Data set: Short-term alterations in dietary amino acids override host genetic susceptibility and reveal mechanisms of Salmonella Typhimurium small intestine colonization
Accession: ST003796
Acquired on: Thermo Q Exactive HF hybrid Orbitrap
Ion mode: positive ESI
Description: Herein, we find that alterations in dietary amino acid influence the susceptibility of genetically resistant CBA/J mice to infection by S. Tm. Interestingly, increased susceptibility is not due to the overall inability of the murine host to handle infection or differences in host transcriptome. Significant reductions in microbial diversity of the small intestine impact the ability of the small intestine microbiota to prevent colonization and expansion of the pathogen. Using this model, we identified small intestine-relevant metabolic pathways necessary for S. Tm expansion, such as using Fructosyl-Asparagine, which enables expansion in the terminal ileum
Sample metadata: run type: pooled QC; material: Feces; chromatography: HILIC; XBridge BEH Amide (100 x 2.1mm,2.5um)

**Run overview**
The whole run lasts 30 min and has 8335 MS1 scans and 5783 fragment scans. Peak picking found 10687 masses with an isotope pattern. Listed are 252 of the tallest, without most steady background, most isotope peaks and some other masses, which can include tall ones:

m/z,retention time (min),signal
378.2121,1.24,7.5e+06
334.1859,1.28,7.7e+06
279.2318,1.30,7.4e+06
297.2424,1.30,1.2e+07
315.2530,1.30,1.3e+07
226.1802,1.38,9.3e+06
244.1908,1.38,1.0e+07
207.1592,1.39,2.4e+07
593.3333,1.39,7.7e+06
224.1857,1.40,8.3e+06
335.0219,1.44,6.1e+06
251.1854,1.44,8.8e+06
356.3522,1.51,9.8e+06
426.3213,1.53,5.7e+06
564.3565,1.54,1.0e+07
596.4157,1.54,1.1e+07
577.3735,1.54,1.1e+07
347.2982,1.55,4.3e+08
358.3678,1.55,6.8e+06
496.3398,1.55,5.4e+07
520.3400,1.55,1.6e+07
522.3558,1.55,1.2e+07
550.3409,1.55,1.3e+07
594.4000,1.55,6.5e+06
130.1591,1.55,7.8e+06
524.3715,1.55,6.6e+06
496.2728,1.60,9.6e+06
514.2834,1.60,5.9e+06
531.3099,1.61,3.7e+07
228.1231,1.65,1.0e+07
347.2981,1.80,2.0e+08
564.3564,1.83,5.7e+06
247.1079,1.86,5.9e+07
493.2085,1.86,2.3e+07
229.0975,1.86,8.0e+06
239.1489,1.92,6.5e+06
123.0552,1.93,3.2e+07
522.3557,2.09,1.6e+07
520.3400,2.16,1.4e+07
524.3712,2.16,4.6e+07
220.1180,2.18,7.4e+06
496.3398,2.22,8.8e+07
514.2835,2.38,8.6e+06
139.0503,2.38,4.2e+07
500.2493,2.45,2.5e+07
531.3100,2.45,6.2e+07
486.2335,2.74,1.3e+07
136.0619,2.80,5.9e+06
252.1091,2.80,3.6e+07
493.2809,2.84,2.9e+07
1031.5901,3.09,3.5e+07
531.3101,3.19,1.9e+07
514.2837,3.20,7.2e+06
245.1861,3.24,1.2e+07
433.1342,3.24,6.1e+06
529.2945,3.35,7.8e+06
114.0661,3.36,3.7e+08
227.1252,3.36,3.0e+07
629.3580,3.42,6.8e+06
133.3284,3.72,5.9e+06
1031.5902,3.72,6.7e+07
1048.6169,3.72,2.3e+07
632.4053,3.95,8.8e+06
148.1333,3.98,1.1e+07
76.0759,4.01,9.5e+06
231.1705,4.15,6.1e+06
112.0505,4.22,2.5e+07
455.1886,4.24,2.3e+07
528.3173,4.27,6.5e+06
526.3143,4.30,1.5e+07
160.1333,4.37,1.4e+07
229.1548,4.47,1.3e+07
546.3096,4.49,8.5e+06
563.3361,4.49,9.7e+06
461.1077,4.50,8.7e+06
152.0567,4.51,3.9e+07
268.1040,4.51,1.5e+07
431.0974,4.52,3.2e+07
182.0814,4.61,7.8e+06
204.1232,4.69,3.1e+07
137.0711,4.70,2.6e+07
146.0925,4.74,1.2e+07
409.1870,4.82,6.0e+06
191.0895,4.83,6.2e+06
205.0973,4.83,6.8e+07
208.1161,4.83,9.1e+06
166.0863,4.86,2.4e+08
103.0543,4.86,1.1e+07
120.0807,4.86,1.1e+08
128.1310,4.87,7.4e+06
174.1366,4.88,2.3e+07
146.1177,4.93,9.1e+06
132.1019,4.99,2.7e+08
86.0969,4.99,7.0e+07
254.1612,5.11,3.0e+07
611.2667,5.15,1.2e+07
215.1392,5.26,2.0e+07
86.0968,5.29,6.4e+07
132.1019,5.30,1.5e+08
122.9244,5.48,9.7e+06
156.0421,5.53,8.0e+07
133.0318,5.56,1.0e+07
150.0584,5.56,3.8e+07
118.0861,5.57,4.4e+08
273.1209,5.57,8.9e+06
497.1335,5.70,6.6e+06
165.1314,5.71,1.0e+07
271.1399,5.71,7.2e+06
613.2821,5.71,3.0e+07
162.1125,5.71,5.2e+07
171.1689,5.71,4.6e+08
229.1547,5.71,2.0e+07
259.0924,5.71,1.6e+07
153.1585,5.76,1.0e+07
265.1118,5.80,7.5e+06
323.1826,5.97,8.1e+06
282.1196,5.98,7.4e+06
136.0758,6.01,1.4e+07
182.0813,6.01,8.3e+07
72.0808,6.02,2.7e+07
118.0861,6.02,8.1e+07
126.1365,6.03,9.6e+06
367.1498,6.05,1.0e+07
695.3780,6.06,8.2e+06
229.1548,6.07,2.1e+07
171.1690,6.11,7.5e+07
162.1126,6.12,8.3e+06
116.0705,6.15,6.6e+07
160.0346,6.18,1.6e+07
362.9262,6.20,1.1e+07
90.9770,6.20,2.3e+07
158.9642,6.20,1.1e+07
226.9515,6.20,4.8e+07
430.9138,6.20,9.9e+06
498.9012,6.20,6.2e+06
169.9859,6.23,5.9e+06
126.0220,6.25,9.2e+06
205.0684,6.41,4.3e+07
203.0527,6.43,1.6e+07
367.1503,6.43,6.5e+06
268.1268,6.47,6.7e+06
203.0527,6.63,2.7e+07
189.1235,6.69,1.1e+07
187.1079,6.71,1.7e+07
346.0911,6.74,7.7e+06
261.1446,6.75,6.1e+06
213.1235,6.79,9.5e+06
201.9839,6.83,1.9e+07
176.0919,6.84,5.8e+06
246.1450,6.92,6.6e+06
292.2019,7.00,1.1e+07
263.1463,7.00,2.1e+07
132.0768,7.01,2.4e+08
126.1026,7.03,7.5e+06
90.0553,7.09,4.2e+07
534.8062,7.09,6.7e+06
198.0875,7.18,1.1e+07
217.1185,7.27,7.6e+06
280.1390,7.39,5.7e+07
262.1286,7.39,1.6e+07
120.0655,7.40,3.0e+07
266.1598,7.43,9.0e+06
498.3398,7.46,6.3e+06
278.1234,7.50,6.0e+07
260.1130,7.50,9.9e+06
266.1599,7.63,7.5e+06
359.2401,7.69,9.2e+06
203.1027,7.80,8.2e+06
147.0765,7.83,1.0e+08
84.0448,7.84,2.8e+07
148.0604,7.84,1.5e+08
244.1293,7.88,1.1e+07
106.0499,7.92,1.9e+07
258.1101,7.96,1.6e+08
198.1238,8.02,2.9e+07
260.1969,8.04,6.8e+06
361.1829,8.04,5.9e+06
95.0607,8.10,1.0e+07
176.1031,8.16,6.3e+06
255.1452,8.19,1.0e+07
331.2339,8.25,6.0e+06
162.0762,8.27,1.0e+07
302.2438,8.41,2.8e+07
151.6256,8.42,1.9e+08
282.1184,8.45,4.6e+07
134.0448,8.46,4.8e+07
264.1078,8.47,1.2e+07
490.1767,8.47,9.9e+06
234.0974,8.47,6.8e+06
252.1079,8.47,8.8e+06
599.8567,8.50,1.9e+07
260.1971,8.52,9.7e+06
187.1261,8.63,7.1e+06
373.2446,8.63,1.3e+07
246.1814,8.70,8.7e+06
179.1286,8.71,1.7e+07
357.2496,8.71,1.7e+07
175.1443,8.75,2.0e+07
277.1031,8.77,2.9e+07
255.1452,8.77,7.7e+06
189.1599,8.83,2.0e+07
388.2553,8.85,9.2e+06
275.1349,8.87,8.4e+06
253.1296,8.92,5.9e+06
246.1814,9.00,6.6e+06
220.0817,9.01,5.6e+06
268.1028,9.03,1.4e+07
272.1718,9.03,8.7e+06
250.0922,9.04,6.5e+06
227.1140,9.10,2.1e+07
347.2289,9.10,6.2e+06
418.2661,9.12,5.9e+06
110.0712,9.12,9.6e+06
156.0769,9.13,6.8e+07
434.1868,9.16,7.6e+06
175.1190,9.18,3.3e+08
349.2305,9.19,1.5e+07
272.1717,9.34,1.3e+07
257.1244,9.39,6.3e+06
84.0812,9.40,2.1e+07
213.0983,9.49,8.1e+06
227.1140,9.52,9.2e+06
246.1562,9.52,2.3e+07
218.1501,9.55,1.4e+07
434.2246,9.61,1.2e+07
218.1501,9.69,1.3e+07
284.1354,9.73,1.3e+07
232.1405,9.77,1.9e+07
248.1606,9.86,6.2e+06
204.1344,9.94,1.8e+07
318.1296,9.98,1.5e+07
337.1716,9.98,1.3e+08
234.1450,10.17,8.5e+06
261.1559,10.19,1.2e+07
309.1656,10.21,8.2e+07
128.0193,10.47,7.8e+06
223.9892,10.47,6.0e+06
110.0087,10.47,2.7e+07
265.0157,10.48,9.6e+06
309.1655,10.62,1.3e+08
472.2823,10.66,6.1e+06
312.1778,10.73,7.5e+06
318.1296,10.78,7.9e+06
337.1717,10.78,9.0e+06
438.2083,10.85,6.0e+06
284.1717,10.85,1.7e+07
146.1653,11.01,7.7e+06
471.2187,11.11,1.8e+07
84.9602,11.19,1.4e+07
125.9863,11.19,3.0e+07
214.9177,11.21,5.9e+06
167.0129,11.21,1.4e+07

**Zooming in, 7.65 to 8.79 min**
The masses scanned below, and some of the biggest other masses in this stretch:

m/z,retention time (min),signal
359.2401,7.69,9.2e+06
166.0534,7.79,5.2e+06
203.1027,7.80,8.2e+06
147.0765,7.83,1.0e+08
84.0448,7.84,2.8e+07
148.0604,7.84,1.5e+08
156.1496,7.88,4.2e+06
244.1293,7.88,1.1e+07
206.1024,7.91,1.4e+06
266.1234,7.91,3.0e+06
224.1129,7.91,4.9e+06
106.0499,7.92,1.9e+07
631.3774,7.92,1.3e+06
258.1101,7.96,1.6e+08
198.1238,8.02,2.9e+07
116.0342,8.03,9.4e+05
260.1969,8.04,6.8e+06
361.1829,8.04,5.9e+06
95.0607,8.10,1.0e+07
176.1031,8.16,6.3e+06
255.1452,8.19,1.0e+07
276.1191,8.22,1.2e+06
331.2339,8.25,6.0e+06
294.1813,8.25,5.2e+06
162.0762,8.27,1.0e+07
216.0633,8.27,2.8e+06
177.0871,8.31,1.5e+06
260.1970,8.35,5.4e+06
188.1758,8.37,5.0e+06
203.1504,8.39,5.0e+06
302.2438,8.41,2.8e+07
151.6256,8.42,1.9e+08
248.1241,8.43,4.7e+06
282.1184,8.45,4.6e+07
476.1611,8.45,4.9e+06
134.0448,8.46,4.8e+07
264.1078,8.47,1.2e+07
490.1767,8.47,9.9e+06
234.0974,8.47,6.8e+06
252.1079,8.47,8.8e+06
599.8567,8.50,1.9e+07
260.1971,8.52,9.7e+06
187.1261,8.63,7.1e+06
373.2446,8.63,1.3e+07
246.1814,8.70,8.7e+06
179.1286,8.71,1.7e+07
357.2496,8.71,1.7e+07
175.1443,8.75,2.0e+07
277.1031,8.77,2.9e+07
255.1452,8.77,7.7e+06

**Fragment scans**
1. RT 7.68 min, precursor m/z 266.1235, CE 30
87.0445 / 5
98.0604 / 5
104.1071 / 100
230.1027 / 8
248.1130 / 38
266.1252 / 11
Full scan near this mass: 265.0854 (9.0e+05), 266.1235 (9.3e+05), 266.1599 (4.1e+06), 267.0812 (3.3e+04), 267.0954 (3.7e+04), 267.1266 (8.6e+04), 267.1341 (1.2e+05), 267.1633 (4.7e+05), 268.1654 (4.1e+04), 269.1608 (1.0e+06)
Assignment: Ion C10H20NO7+, likely [M+H]+ of C10H19NO7; structure open.
Peak formulas, by exact mass: 87.0445: C4H7O2+ loss of C6H13NO5; 98.0604: C5H8NO+ loss of C5H12O6; 104.1071: C5H14NO+ loss of C5H6O6; 230.1027: C10H16NO5+ loss of 2 H2O; 248.1130: C10H18NO6+ loss of H2O; 266.1252: C10H20NO7+ (precursor)
Structure candidates for C10H19NO7 [M+H]+, most likely first: 0.18 1-[(3-carboxypropyl)amino]-1-deoxy-fructofuranose, O=C(O)CCCNCC1(O)OC(CO)C(O)C1O; 0.06 O=C(O)CCCNCC1(O)OCC(O)C(O)C1O; 0.76 other

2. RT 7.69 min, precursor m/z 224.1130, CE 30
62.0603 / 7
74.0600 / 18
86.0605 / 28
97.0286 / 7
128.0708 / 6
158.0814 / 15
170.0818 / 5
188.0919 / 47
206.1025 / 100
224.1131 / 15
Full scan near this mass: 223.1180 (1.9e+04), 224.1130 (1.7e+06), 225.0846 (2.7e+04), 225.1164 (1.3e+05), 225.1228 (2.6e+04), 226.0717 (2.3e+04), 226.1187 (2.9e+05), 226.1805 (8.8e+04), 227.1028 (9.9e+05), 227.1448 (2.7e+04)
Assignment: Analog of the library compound (CC(NC(C=O)C(O)C(O)C(O)CO)C(O)O); mass difference -30.0106, -CH2O. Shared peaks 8, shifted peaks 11. Likely C8H17NO6, observed as [M+H]+.
Peak formulas, by exact mass: 62.0603: C2H8NO+ loss of C6H10O5; 74.0600: C3H8NO+ loss of C5H10O5; 86.0605: C4H8NO+ loss of C4H10O5; 97.0286: C5H5O2+; 128.0708: C6H10NO2+; 158.0814: C7H12NO3+; 170.0818: C8H12NO3+ loss of 3 H2O; 188.0919: C8H14NO4+ loss of 2 H2O; 206.1025: C8H16NO5+ loss of H2O; 224.1131: C8H18NO6+ (precursor)

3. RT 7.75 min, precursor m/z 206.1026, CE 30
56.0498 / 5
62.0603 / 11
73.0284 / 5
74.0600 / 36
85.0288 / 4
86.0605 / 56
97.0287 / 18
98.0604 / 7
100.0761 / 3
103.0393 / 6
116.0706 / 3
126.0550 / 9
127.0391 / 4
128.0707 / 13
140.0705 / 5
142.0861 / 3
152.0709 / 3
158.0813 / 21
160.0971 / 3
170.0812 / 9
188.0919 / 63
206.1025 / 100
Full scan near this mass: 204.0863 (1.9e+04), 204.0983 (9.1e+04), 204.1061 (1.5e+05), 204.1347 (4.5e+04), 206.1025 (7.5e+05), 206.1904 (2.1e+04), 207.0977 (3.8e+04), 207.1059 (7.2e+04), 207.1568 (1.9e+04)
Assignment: Elutes with scan 2, and the two masses fit one molecule, C8H17NO6, as [M+H]+ there and [M+H-H2O]+ here. The ion is then C8H16NO5+.
Peak formulas, by exact mass: 56.0498: C3H6N+ loss of C5H10O5; 62.0603: C2H8NO+ loss of C6H8O4; 73.0284: C3H5O2+ loss of C5H11NO3; 74.0600: C3H8NO+ loss of C5H8O4; 85.0288: C4H5O2+ loss of C4H11NO3; 86.0605: C4H8NO+ loss of C4H8O4; 97.0287: C5H5O2+; 98.0604: C5H8NO+ loss of C3H8O4; 100.0761: C5H10NO+ loss of C3H6O4; 103.0393: C4H7O3+ loss of C4H9NO2; 116.0706: C5H10NO2+ loss of C3H6O3; 126.0550: C6H8NO2+; 127.0391: C6H7O3+; 128.0707: C6H10NO2+ loss of C2H6O3; 140.0705: C7H10NO2+; 142.0861: C7H12NO2+ loss of CH2O2 + H2O; 152.0709: C8H10NO2+ loss of 3 H2O; 158.0813: C7H12NO3+ loss of CH4O2; 160.0971: C7H14NO3+ loss of CH2O2; 170.0812: C8H12NO3+ loss of 2 H2O; 188.0919: C8H14NO4+ loss of H2O; 206.1025: C8H16NO5+ (precursor)

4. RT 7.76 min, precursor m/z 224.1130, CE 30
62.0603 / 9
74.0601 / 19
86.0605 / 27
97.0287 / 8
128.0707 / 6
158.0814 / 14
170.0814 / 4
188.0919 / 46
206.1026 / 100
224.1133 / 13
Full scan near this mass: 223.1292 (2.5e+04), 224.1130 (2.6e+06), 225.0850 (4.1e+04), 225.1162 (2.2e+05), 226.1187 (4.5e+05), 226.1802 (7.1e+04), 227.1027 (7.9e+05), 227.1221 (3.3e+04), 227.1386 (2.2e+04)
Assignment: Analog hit: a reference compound | CC(NC(C=O)C(O)C(O)C(O)CO)C(O)O | [M+H]+ | delta -30.0106 | -CH2O. 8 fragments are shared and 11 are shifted. Likely C8H17NO6, observed as [M+H]+.
Peak formulas, by exact mass: 62.0603: C2H8NO+ loss of C6H10O5; 74.0601: C3H8NO+ loss of C5H10O5; 86.0605: C4H8NO+ loss of C4H10O5; 97.0287: C5H5O2+; 128.0707: C6H10NO2+; 158.0814: C7H12NO3+; 170.0814: C8H12NO3+ loss of 3 H2O; 188.0919: C8H14NO4+ loss of 2 H2O; 206.1026: C8H16NO5+ loss of H2O; 224.1133: C8H18NO6+ (precursor)

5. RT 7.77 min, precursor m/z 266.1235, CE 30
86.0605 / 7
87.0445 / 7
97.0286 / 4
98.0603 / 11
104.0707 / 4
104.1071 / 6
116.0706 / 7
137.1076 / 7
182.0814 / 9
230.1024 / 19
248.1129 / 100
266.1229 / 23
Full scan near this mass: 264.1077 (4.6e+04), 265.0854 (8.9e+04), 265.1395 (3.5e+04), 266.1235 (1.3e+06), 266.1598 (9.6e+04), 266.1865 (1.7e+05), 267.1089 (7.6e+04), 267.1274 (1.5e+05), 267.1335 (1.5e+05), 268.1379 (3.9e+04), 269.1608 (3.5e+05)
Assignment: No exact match. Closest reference: a known compound, O=CC(NCC(O)CO)C(O)C(O)C(O)CO ([M+H]+ 254.1234), shifted by +12.0000 (+C). (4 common, 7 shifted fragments) Formula C10H19NO7, [M+H]+. The scaffold is a hypothesis.
Peak formulas, by exact mass: 86.0605: C4H8NO+ loss of C6H12O6; 97.0286: C5H5O2+; 98.0603: C5H8NO+ loss of C5H12O6; 104.0707: C4H10NO2+ loss of C6H10O5; 116.0706: C5H10NO2+ loss of C5H10O5; 182.0814: C9H12NO3+; 230.1024: C10H16NO5+ loss of 2 H2O; 248.1129: C10H18NO6+ loss of H2O; 266.1229: C10H20NO7+ (precursor)

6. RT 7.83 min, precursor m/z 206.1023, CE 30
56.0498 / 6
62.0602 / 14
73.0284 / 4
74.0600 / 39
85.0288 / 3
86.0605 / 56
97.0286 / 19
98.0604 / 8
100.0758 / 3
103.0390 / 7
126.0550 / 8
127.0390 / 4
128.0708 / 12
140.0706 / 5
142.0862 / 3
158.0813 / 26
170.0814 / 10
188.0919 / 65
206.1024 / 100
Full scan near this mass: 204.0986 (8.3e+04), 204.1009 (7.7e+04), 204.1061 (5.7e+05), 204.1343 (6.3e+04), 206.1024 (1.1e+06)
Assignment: Elutes with scan 2, and the two masses fit one molecule, C8H17NO6, as [M+H]+ there and [M+H-H2O]+ here. So this ion is probably C8H16NO5+.
Peak formulas, by exact mass: 56.0498: C3H6N+ loss of C5H10O5; 62.0602: C2H8NO+ loss of C6H8O4; 73.0284: C3H5O2+ loss of C5H11NO3; 74.0600: C3H8NO+ loss of C5H8O4; 85.0288: C4H5O2+ loss of C4H11NO3; 86.0605: C4H8NO+ loss of C4H8O4; 97.0286: C5H5O2+; 98.0604: C5H8NO+ loss of C3H8O4; 100.0758: C5H10NO+ loss of C3H6O4; 103.0390: C4H7O3+ loss of C4H9NO2; 126.0550: C6H8NO2+; 127.0390: C6H7O3+; 128.0708: C6H10NO2+ loss of C2H6O3; 140.0706: C7H10NO2+; 142.0862: C7H12NO2+ loss of CH2O2 + H2O; 158.0813: C7H12NO3+ loss of CH4O2; 170.0814: C8H12NO3+ loss of 2 H2O; 188.0919: C8H14NO4+ loss of H2O; 206.1024: C8H16NO5+ (precursor)

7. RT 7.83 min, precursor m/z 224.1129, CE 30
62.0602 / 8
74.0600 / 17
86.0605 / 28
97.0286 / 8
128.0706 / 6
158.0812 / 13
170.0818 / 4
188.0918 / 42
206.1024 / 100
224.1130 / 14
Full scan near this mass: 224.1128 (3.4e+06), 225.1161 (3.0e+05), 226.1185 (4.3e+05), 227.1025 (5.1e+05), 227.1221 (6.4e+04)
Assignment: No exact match. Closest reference: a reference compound, CC(NC(C=O)C(O)C(O)C(O)CO)C(O)O ([M+H]+ 254.1234), shifted by -30.0106 (-CH2O). (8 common, 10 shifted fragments) Likely C8H17NO6, observed as [M+H]+.
Peak formulas, by exact mass: 62.0602: C2H8NO+ loss of C6H10O5; 74.0600: C3H8NO+ loss of C5H10O5; 86.0605: C4H8NO+ loss of C4H10O5; 97.0286: C5H5O2+; 128.0706: C6H10NO2+; 158.0812: C7H12NO3+; 170.0818: C8H12NO3+ loss of 3 H2O; 188.0918: C8H14NO4+ loss of 2 H2O; 206.1024: C8H16NO5+ loss of H2O; 224.1130: C8H18NO6+ (precursor)

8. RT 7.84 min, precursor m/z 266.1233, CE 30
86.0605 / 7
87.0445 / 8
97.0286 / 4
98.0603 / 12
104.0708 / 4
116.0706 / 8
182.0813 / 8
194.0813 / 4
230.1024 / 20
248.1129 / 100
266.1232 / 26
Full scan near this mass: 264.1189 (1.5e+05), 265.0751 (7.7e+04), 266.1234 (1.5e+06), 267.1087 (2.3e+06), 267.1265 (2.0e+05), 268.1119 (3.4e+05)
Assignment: Level 3: related to the [M+H]+ ion of a known compound, O=CC(NCC(O)CO)C(O)C(O)C(O)CO, with +C (+12.0000 Da). (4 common, 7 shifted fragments) Ion C10H20NO7+, neutral C10H19NO7. Treat the relationship as a lead only.
Peak formulas, by exact mass: 86.0605: C4H8NO+ loss of C6H12O6; 97.0286: C5H5O2+; 98.0603: C5H8NO+ loss of C5H12O6; 104.0708: C4H10NO2+ loss of C6H10O5; 116.0706: C5H10NO2+ loss of C5H10O5; 182.0813: C9H12NO3+; 194.0813: C10H12NO3+; 230.1024: C10H16NO5+ loss of 2 H2O; 248.1129: C10H18NO6+ loss of H2O; 266.1232: C10H20NO7+ (precursor)

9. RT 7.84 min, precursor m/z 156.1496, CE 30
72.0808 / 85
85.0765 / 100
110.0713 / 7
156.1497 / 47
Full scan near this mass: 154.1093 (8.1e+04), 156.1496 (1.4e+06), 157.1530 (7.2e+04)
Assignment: Ion C8H18N3+, likely [M+H]+ of C8H17N3; structure open.
Peak formulas, by exact mass: 72.0808: C4H10N+ loss of C4H8N2; 85.0765: C4H9N2+ loss of C4H9N; 156.1497: C8H18N3+ (precursor)

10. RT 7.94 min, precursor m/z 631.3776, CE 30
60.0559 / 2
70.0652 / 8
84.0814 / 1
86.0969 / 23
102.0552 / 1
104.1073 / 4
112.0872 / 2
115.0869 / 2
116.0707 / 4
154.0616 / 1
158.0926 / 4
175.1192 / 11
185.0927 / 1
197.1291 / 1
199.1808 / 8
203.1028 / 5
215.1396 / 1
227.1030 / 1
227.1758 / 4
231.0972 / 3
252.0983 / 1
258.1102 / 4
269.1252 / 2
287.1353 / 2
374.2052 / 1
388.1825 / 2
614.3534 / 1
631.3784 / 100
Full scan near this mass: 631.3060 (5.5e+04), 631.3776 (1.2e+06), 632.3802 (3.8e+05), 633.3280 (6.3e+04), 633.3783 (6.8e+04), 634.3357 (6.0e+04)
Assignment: Ion C27H51N8O9+, likely [M+H]+ of C27H50N8O9; structure open. Class: Polypeptides.
Peak formulas, by exact mass: 70.0652: C4H8N+; 84.0814: C5H10N+; 86.0969: C5H12N+; 102.0552: C4H8NO2+; 104.1073: C5H14NO+; 112.0872: C5H10N3+; 115.0869: C5H11N2O+; 116.0707: C5H10NO2+; 154.0616: C6H8N3O2+; 158.0926: C6H12N3O2+; 175.1192: C6H15N4O2+; 185.0927: C8H13N2O3+; 197.1291: C10H17N2O2+; 199.1808: C11H23N2O+; 203.1028: C8H15N2O4+; 215.1396: C10H19N2O3+; 227.1030: C10H15N2O4+; 227.1758: C12H23N2O2+; 231.0972: C9H15N2O5+; 252.0983: C11H14N3O4+; 258.1102: C11H12N7O+; 287.1353: C11H19N4O5+; 388.1825: C15H26N5O7+; 631.3784: C27H51N8O9+ (precursor)

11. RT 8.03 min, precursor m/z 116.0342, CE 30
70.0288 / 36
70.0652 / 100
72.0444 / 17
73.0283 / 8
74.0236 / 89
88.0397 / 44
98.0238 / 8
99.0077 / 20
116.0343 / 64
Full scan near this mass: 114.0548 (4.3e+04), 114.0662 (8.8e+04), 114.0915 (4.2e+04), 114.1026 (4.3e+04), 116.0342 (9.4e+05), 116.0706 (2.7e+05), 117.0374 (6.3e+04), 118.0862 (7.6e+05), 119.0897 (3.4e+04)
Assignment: Ion formula C4H6NO3+; adduct and structure open. Class: Carboxylic acids and derivatives.
Peak formulas, by exact mass: 70.0288: C3H4NO+ loss of CH2O2; 72.0444: C3H6NO+ loss of CO2; 73.0283: C3H5O2+ loss of HNCO; 74.0236: C2H4NO2+ loss of C2H2O; 88.0397: C3H6NO2+ loss of CO; 98.0238: C4H4NO2+ loss of H2O; 99.0077: C4H3O3+ loss of NH3; 116.0343: C4H6NO3+ (precursor)

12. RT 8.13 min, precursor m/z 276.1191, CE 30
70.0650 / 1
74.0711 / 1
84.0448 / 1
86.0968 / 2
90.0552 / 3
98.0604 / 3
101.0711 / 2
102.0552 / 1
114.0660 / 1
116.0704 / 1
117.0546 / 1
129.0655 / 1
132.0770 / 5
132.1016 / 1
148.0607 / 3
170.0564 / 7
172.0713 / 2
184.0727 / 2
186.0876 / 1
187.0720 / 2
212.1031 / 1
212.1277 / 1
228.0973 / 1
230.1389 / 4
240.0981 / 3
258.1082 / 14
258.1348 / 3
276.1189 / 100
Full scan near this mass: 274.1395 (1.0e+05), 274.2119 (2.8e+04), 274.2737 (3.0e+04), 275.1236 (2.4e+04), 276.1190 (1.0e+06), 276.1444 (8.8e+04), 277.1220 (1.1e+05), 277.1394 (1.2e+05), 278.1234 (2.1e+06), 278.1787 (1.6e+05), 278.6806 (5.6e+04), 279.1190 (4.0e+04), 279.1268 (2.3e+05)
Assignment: Best ion formula, uncertain: C10H18N3O6+.
Peak formulas, by exact mass: 70.0650: C4H8N+; 84.0448: C4H6NO+ loss of C6H12N2O5; 86.0968: C5H12N+ loss of C5H6N2O6; 90.0552: C3H8NO2+ loss of C7H10N2O4; 98.0604: C5H8NO+ loss of C5H10N2O5; 101.0711: C4H9N2O+ loss of C6H9NO5; 102.0552: C4H8NO2+ loss of C6H10N2O4; 114.0660: C4H8N3O+ loss of C6H10O5; 116.0704: C5H10NO2+ loss of C5H8N2O4; 117.0546: C5H9O3+ loss of C5H9N3O3; 129.0655: C5H9N2O2+ loss of C5H9NO4; 132.0770: C4H10N3O2+ loss of C6H8O4; 132.1016: C6H14NO2+ loss of C4H4N2O4; 148.0607: C5H10NO4+ loss of C5H8N2O2; 170.0564: C6H8N3O3+ loss of C4H10O3; 172.0713: C6H10N3O3+ loss of C4H8O3; 186.0876: C7H12N3O3+ loss of C3H6O3; 187.0720: C7H11N2O4+ loss of C3H7NO2; 212.1031: C9H14N3O3+ loss of CH2O2 + H2O; 228.0973: C9H14N3O4+ loss of CH4O2; 240.0981: C10H14N3O4+ loss of 2 H2O; 258.1082: C10H16N3O5+ loss of H2O; 276.1189: C10H18N3O6+ (precursor)

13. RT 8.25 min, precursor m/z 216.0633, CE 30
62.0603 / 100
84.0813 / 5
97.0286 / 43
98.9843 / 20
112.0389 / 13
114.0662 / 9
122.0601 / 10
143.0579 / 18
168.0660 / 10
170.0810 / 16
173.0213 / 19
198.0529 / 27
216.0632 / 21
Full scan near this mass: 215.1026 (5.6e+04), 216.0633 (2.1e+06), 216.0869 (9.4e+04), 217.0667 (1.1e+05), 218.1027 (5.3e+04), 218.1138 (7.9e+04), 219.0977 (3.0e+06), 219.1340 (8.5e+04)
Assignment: [M+H]+ of C5H14NO6P, probably glycerol-3-phosphoethanolamine, NCCOP(=O)(O)OCC(O)CO.
Peak formulas, by exact mass: 62.0603: C2H8NO+ loss of C3H7O5P; 84.0813: C5H10N+; 97.0286: C5H5O2+; 98.9843: H4O4P+ loss of C5H11NO2; 112.0389: C5H6NO2+; 173.0213: C3H10O6P+ loss of C2H5N; 198.0529: C5H13NO5P+ loss of H2O; 216.0632: C5H15NO6P+ (precursor)
Structure candidates for C5H14NO6P [M+H]+, most likely first: 0.83 glycerol-3-phosphoethanolamine, NCCOP(=O)(O)OCC(O)CO; 0.17 other

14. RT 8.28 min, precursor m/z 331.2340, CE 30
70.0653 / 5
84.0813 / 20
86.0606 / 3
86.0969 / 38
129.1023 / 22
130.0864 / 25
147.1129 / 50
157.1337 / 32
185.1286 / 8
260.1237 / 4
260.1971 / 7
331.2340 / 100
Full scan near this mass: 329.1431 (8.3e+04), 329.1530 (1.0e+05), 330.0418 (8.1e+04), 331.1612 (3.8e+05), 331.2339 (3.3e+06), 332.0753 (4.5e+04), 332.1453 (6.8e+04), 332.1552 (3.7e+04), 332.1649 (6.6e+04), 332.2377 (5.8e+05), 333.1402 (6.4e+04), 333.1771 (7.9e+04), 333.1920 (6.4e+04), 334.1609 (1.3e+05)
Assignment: [M+H]+ of C15H30N4O4; a weak lead is alanylisoleucyllysine, CCC(C)C(NC(=O)C(C)N)C(=O)NC(CCCCN)C(=O)O or something close to it. Class: Polypeptides.
Peak formulas, by exact mass: 70.0653: C4H8N+; 84.0813: C5H10N+; 86.0606: C4H8NO+; 86.0969: C5H12N+; 129.1023: C6H13N2O+; 130.0864: C6H12NO2+; 147.1129: C6H15N2O2+ loss of C9H16N2O2; 157.1337: C8H17N2O+ loss of C7H14N2O3; 185.1286: C9H17N2O2+ loss of C6H14N2O2; 260.1971: C12H26N3O3+ loss of C3H5NO; 331.2340: C15H31N4O4+ (precursor)
Structure candidates for C15H30N4O4 [M+H]+, most likely first: 0.08 alanylisoleucyllysine, CCC(C)C(NC(=O)C(C)N)C(=O)NC(CCCCN)C(=O)O; 0.06 alanylleucyllysine, CC(C)CC(NC(=O)C(C)N)C(=O)NC(CCCCN)C(=O)O; 0.86 other

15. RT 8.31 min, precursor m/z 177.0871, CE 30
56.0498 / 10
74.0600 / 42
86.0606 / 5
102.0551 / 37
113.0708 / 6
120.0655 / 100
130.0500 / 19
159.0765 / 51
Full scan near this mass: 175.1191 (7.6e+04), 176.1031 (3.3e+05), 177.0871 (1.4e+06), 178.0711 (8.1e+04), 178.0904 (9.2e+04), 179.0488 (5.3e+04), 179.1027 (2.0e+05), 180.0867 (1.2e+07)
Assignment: Likely Glycyl-dl-threonine, CC(O)C(NC(=O)CN)C(=O)O or a close isomer (C6H12N2O4, [M+H]+). Class: Carboxylic acids and derivatives.
Peak formulas, by exact mass: 56.0498: C3H6N+ loss of C3H7NO4; 74.0600: C3H8NO+ loss of C3H5NO3; 86.0606: C4H8NO+ loss of C2H5NO3; 102.0551: C4H8NO2+ loss of C2H5NO2; 113.0708: C5H9N2O+ loss of CH2O2 + H2O; 120.0655: C4H10NO3+ loss of C2H3NO; 130.0500: C5H8NO3+ loss of CH5NO; 159.0765: C6H11N2O3+ loss of H2O

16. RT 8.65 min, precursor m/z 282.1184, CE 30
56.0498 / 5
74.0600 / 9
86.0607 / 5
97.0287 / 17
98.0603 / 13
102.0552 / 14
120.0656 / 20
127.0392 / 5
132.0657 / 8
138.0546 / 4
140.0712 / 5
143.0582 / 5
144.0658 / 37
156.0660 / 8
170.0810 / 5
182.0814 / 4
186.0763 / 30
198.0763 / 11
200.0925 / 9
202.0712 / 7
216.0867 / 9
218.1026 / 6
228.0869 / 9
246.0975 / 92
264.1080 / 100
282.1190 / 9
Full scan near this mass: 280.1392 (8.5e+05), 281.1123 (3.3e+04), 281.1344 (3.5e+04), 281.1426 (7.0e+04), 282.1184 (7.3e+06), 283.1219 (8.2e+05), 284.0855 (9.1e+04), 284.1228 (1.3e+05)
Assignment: Ion C10H20NO8+, likely [M+H]+ of C10H19NO8; structure open.
Peak formulas, by exact mass: 56.0498: C3H6N+; 74.0600: C3H8NO+; 86.0607: C4H8NO+ loss of C6H12O7; 97.0287: C5H5O2+; 98.0603: C5H8NO+ loss of C5H12O7; 102.0552: C4H8NO2+ loss of C6H12O6; 120.0656: C4H10NO3+ loss of C6H10O5; 127.0392: C6H7O3+; 132.0657: C5H10NO3+ loss of C5H10O5; 138.0546: C7H8NO2+; 140.0712: C7H10NO2+; 144.0658: C6H10NO3+ loss of C4H10O5; 156.0660: C7H10NO3+; 170.0810: C8H12NO3+; 182.0814: C9H12NO3+; 186.0763: C8H12NO4+; 198.0763: C9H12NO4+; 200.0925: C9H14NO4+; 202.0712: C8H12NO5+; 216.0867: C9H14NO5+; 218.1026: C9H16NO5+ loss of CH2O2 + H2O; 228.0869: C10H14NO5+ loss of 3 H2O; 246.0975: C10H16NO6+ loss of 2 H2O; 264.1080: C10H18NO7+ loss of H2O; 282.1190: C10H20NO8+ (precursor)
Structure candidates for C10H19NO8 [M+H]+, most likely first: 0.09 CC(O)C(NCC1(O)OCC(O)C(O)C1O)C(=O)O; 0.06 CC(O)C(NCC(=O)C(O)C(O)C(O)CO)C(=O)O; 0.06 CC(O)C(NC(C=O)C(O)C(O)C(O)CO)C(=O)O (in silico); 0.04 N-(1-Deoxy-1-fructosyl)threonine, CC(O)C(NCC1(O)OC(CO)C(O)C1O)C(=O)O; 0.75 other

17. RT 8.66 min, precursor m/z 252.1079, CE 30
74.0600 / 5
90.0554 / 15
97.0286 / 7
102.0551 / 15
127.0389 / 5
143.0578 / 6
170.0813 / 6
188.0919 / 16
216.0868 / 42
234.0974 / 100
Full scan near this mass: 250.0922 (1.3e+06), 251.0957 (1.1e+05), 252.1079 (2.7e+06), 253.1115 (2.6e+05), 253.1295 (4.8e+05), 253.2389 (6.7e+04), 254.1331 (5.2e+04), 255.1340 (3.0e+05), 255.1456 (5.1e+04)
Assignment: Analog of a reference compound (O=CC(NCC(O)CO)C(O)C(O)C(O)CO); mass difference -2.0157, -H2. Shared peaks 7, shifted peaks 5. So [M+H]+ of C9H17NO7. Treat the relationship as a lead only.
Peak formulas, by exact mass: 74.0600: C3H8NO+ loss of C6H10O6; 90.0554: C3H8NO2+ loss of C6H10O5; 97.0286: C5H5O2+; 102.0551: C4H8NO2+ loss of C5H10O5; 127.0389: C6H7O3+; 170.0813: C8H12NO3+; 188.0919: C8H14NO4+ loss of CH2O2 + H2O; 216.0868: C9H14NO5+ loss of 2 H2O; 234.0974: C9H16NO6+ loss of H2O

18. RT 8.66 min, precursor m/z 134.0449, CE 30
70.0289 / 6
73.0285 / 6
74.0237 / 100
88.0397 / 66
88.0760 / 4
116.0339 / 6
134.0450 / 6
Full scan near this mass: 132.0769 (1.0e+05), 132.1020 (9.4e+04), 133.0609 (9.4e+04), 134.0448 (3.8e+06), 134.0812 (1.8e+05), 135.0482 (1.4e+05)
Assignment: Aspartic acid, NC(CC(=O)O)C(=O)O; C4H7NO4, [M+H]+. No standard was run. Class: Carboxylic acids and derivatives.
Peak formulas, by exact mass: 70.0289: C3H4NO+ loss of CH2O2 + H2O; 73.0285: C3H5O2+ loss of CH3NO2; 74.0237: C2H4NO2+ loss of C2H4O2; 88.0397: C3H6NO2+ loss of CH2O2; 116.0339: C4H6NO3+ loss of H2O; 134.0450: C4H8NO4+ (precursor)
Structure candidates for C4H7NO4 [M+H]+, most likely first: 0.97 Aspartic acid, NC(CC(=O)O)C(=O)O; 0.03 other

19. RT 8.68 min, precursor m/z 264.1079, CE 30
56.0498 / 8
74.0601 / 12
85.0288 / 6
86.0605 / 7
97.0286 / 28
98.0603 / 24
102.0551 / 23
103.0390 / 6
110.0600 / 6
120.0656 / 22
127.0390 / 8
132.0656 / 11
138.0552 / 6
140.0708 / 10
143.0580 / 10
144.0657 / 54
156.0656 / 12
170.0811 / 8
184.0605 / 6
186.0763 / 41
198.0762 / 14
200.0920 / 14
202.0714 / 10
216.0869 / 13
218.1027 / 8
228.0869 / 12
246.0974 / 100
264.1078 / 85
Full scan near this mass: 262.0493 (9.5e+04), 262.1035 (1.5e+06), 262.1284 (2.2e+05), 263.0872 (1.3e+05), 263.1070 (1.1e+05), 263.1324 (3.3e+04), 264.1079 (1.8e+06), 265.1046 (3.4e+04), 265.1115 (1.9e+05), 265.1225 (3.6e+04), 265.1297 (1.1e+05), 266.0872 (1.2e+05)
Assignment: Elutes with scan 16, and the two masses fit one molecule, C10H19NO8, as [M+H]+ there and [M+H-H2O]+ here. The ion is then C10H18NO7+.
Peak formulas, by exact mass: 56.0498: C3H6N+; 74.0601: C3H8NO+ loss of C7H10O6; 85.0288: C4H5O2+ loss of C6H13NO5; 86.0605: C4H8NO+ loss of C6H10O6; 97.0286: C5H5O2+ loss of C5H13NO5; 98.0603: C5H8NO+ loss of C5H10O6; 102.0551: C4H8NO2+ loss of C6H10O5; 103.0390: C4H7O3+ loss of C6H11NO4; 110.0600: C6H8NO+ loss of C4H10O6; 120.0656: C4H10NO3+ loss of C6H8O4; 127.0390: C6H7O3+ loss of C4H11NO4; 132.0656: C5H10NO3+ loss of C5H8O4; 138.0552: C7H8NO2+; 140.0708: C7H10NO2+ loss of C3H8O5; 144.0657: C6H10NO3+ loss of C4H8O4; 156.0656: C7H10NO3+ loss of C3H8O4; 170.0811: C8H12NO3+ loss of C2H6O4; 184.0605: C8H10NO4+; 186.0763: C8H12NO4+ loss of C2H6O3; 198.0762: C9H12NO4+; 200.0920: C9H14NO4+ loss of CH2O2 + H2O; 202.0714: C8H12NO5+ loss of C2H6O2; 216.0869: C9H14NO5+ loss of CH4O2; 218.1027: C9H16NO5+ loss of CH2O2; 228.0869: C10H14NO5+ loss of 2 H2O; 246.0974: C10H16NO6+ loss of H2O; 264.1078: C10H18NO7+ (precursor)

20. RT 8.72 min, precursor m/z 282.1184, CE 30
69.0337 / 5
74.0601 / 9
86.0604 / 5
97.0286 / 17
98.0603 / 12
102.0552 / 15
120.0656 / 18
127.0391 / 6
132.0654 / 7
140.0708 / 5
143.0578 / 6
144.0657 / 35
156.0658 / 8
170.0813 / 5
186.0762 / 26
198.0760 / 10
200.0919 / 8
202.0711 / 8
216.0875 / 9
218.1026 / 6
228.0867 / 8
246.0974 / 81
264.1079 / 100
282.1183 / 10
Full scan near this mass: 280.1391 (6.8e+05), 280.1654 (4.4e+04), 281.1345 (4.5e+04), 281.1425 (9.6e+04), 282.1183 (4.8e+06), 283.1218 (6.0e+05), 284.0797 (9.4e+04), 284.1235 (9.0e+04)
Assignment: Ion C10H20NO8+, likely [M+H]+ of C10H19NO8; structure open.
Peak formulas, by exact mass: 69.0337: C4H5O+; 74.0601: C3H8NO+; 86.0604: C4H8NO+ loss of C6H12O7; 97.0286: C5H5O2+; 98.0603: C5H8NO+ loss of C5H12O7; 102.0552: C4H8NO2+ loss of C6H12O6; 120.0656: C4H10NO3+ loss of C6H10O5; 127.0391: C6H7O3+; 132.0654: C5H10NO3+ loss of C5H10O5; 140.0708: C7H10NO2+; 144.0657: C6H10NO3+ loss of C4H10O5; 156.0658: C7H10NO3+; 170.0813: C8H12NO3+; 186.0762: C8H12NO4+; 198.0760: C9H12NO4+; 200.0919: C9H14NO4+; 202.0711: C8H12NO5+; 216.0875: C9H14NO5+; 218.1026: C9H16NO5+ loss of CH2O2 + H2O; 228.0867: C10H14NO5+ loss of 3 H2O; 246.0974: C10H16NO6+ loss of 2 H2O; 264.1079: C10H18NO7+ loss of H2O; 282.1183: C10H20NO8+ (precursor)
Structure candidates for C10H19NO8 [M+H]+, most likely first: 0.09 CC(O)C(NCC1(O)OCC(O)C(O)C1O)C(=O)O; 0.06 CC(O)C(NCC(=O)C(O)C(O)C(O)CO)C(=O)O; 0.06 CC(O)C(NC(C=O)C(O)C(O)C(O)CO)C(=O)O (in silico); 0.04 N-(1-Deoxy-1-fructosyl)threonine, CC(O)C(NCC1(O)OC(CO)C(O)C1O)C(=O)O; 0.75 other

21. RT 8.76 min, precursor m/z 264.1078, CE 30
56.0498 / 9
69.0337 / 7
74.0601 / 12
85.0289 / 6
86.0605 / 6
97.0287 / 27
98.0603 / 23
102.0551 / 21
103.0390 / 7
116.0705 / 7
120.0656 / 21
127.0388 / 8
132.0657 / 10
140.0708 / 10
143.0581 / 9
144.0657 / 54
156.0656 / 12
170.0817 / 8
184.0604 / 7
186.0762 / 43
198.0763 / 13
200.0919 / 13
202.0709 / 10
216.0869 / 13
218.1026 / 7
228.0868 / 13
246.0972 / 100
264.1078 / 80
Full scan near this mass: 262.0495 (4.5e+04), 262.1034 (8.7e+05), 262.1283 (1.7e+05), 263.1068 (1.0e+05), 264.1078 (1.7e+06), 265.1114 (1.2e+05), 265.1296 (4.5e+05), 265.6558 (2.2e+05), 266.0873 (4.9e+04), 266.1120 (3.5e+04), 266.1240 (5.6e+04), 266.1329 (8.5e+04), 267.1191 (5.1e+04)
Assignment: Appears at about the same time as scan 16, and together they fit one molecule, C10H19NO8, as [M+H]+ there and [M+H-H2O]+ here. The ion is then C10H18NO7+.
Peak formulas, by exact mass: 56.0498: C3H6N+; 69.0337: C4H5O+ loss of C6H13NO6; 74.0601: C3H8NO+ loss of C7H10O6; 85.0289: C4H5O2+ loss of C6H13NO5; 86.0605: C4H8NO+ loss of C6H10O6; 97.0287: C5H5O2+ loss of C5H13NO5; 98.0603: C5H8NO+ loss of C5H10O6; 102.0551: C4H8NO2+ loss of C6H10O5; 103.0390: C4H7O3+ loss of C6H11NO4; 116.0705: C5H10NO2+ loss of C5H8O5; 120.0656: C4H10NO3+ loss of C6H8O4; 127.0388: C6H7O3+ loss of C4H11NO4; 132.0657: C5H10NO3+ loss of C5H8O4; 140.0708: C7H10NO2+ loss of C3H8O5; 144.0657: C6H10NO3+ loss of C4H8O4; 156.0656: C7H10NO3+ loss of C3H8O4; 170.0817: C8H12NO3+ loss of C2H6O4; 184.0604: C8H10NO4+; 186.0762: C8H12NO4+ loss of C2H6O3; 198.0763: C9H12NO4+; 200.0919: C9H14NO4+ loss of CH2O2 + H2O; 202.0709: C8H12NO5+ loss of C2H6O2; 216.0869: C9H14NO5+ loss of CH4O2; 218.1026: C9H16NO5+ loss of CH2O2; 228.0868: C10H14NO5+ loss of 2 H2O; 246.0972: C10H16NO6+ loss of H2O; 264.1078: C10H18NO7+ (precursor)

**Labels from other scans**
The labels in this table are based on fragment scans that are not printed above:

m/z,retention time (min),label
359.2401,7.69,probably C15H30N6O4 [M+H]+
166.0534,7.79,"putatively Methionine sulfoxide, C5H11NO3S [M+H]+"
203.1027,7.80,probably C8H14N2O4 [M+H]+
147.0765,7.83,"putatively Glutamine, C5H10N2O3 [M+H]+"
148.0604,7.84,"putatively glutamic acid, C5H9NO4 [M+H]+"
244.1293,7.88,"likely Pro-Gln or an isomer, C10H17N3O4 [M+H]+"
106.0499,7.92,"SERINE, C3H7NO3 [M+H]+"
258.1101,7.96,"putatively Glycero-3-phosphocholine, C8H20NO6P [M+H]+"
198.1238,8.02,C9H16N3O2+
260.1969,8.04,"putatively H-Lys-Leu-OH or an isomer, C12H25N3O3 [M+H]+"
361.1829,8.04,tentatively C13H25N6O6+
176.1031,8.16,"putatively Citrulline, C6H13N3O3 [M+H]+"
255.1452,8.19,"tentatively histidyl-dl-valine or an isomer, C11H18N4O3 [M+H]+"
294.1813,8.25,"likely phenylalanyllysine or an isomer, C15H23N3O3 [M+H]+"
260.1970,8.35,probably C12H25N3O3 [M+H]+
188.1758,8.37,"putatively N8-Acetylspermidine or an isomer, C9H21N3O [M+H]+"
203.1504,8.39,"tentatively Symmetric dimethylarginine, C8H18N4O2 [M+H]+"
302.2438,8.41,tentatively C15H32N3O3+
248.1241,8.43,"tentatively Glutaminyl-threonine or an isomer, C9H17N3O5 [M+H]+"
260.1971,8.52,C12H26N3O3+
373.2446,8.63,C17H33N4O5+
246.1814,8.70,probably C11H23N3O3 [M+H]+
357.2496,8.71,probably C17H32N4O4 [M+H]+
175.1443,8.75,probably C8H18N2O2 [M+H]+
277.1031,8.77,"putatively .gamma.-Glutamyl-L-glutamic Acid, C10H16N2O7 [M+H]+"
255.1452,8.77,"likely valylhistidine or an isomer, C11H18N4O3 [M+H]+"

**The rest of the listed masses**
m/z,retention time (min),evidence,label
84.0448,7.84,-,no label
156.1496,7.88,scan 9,probably C8H17N3 [M+H]+
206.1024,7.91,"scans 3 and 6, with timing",probably [M+H-H2O]+ of the molecule that gives 224.1129 (C8H17NO6)
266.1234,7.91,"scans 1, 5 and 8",probably C10H19NO7 [M+H]+
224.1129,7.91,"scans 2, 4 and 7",probably C8H17NO6 [M+H]+
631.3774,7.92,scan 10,probably C27H50N8O9 [M+H]+
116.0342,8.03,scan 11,C4H6NO3+
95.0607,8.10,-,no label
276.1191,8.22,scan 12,tentatively C10H18N3O6+
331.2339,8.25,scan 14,"tentatively alanylisoleucyllysine or an isomer, C15H30N4O4 [M+H]+"
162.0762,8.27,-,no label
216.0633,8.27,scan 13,"likely glycerol-3-phosphoethanolamine, C5H14NO6P [M+H]+"
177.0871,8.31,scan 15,"likely Glycyl-dl-threonine or an isomer, C6H12N2O4 [M+H]+"
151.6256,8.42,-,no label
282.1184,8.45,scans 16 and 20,probably C10H19NO8 [M+H]+
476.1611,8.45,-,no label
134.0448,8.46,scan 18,"Aspartic acid, C4H7NO4 [M+H]+"
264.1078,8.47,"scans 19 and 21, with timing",probably [M+H-H2O]+ of the molecule that gives 282.1184 (C10H19NO8)
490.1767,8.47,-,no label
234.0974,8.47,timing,probably [M+H-H2O]+ of the molecule that gives 252.1079 (C9H17NO7)
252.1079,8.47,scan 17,probably C9H17NO7 [M+H]+
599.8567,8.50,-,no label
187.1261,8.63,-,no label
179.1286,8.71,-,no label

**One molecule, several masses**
- At 7.91 min, 2 masses probably come from one molecule, C8H17NO6: 224.1129 [M+H]+ and 206.1024 [M+H-H2O]+.
- At 8.45 min, 2 masses probably come from one molecule, C10H19NO8: 282.1184 [M+H]+ and 264.1078 [M+H-H2O]+.
- At 8.47 min, 2 masses probably come from one molecule, C9H17NO7: 252.1079 [M+H]+ and 234.0974 [M+H-H2O]+.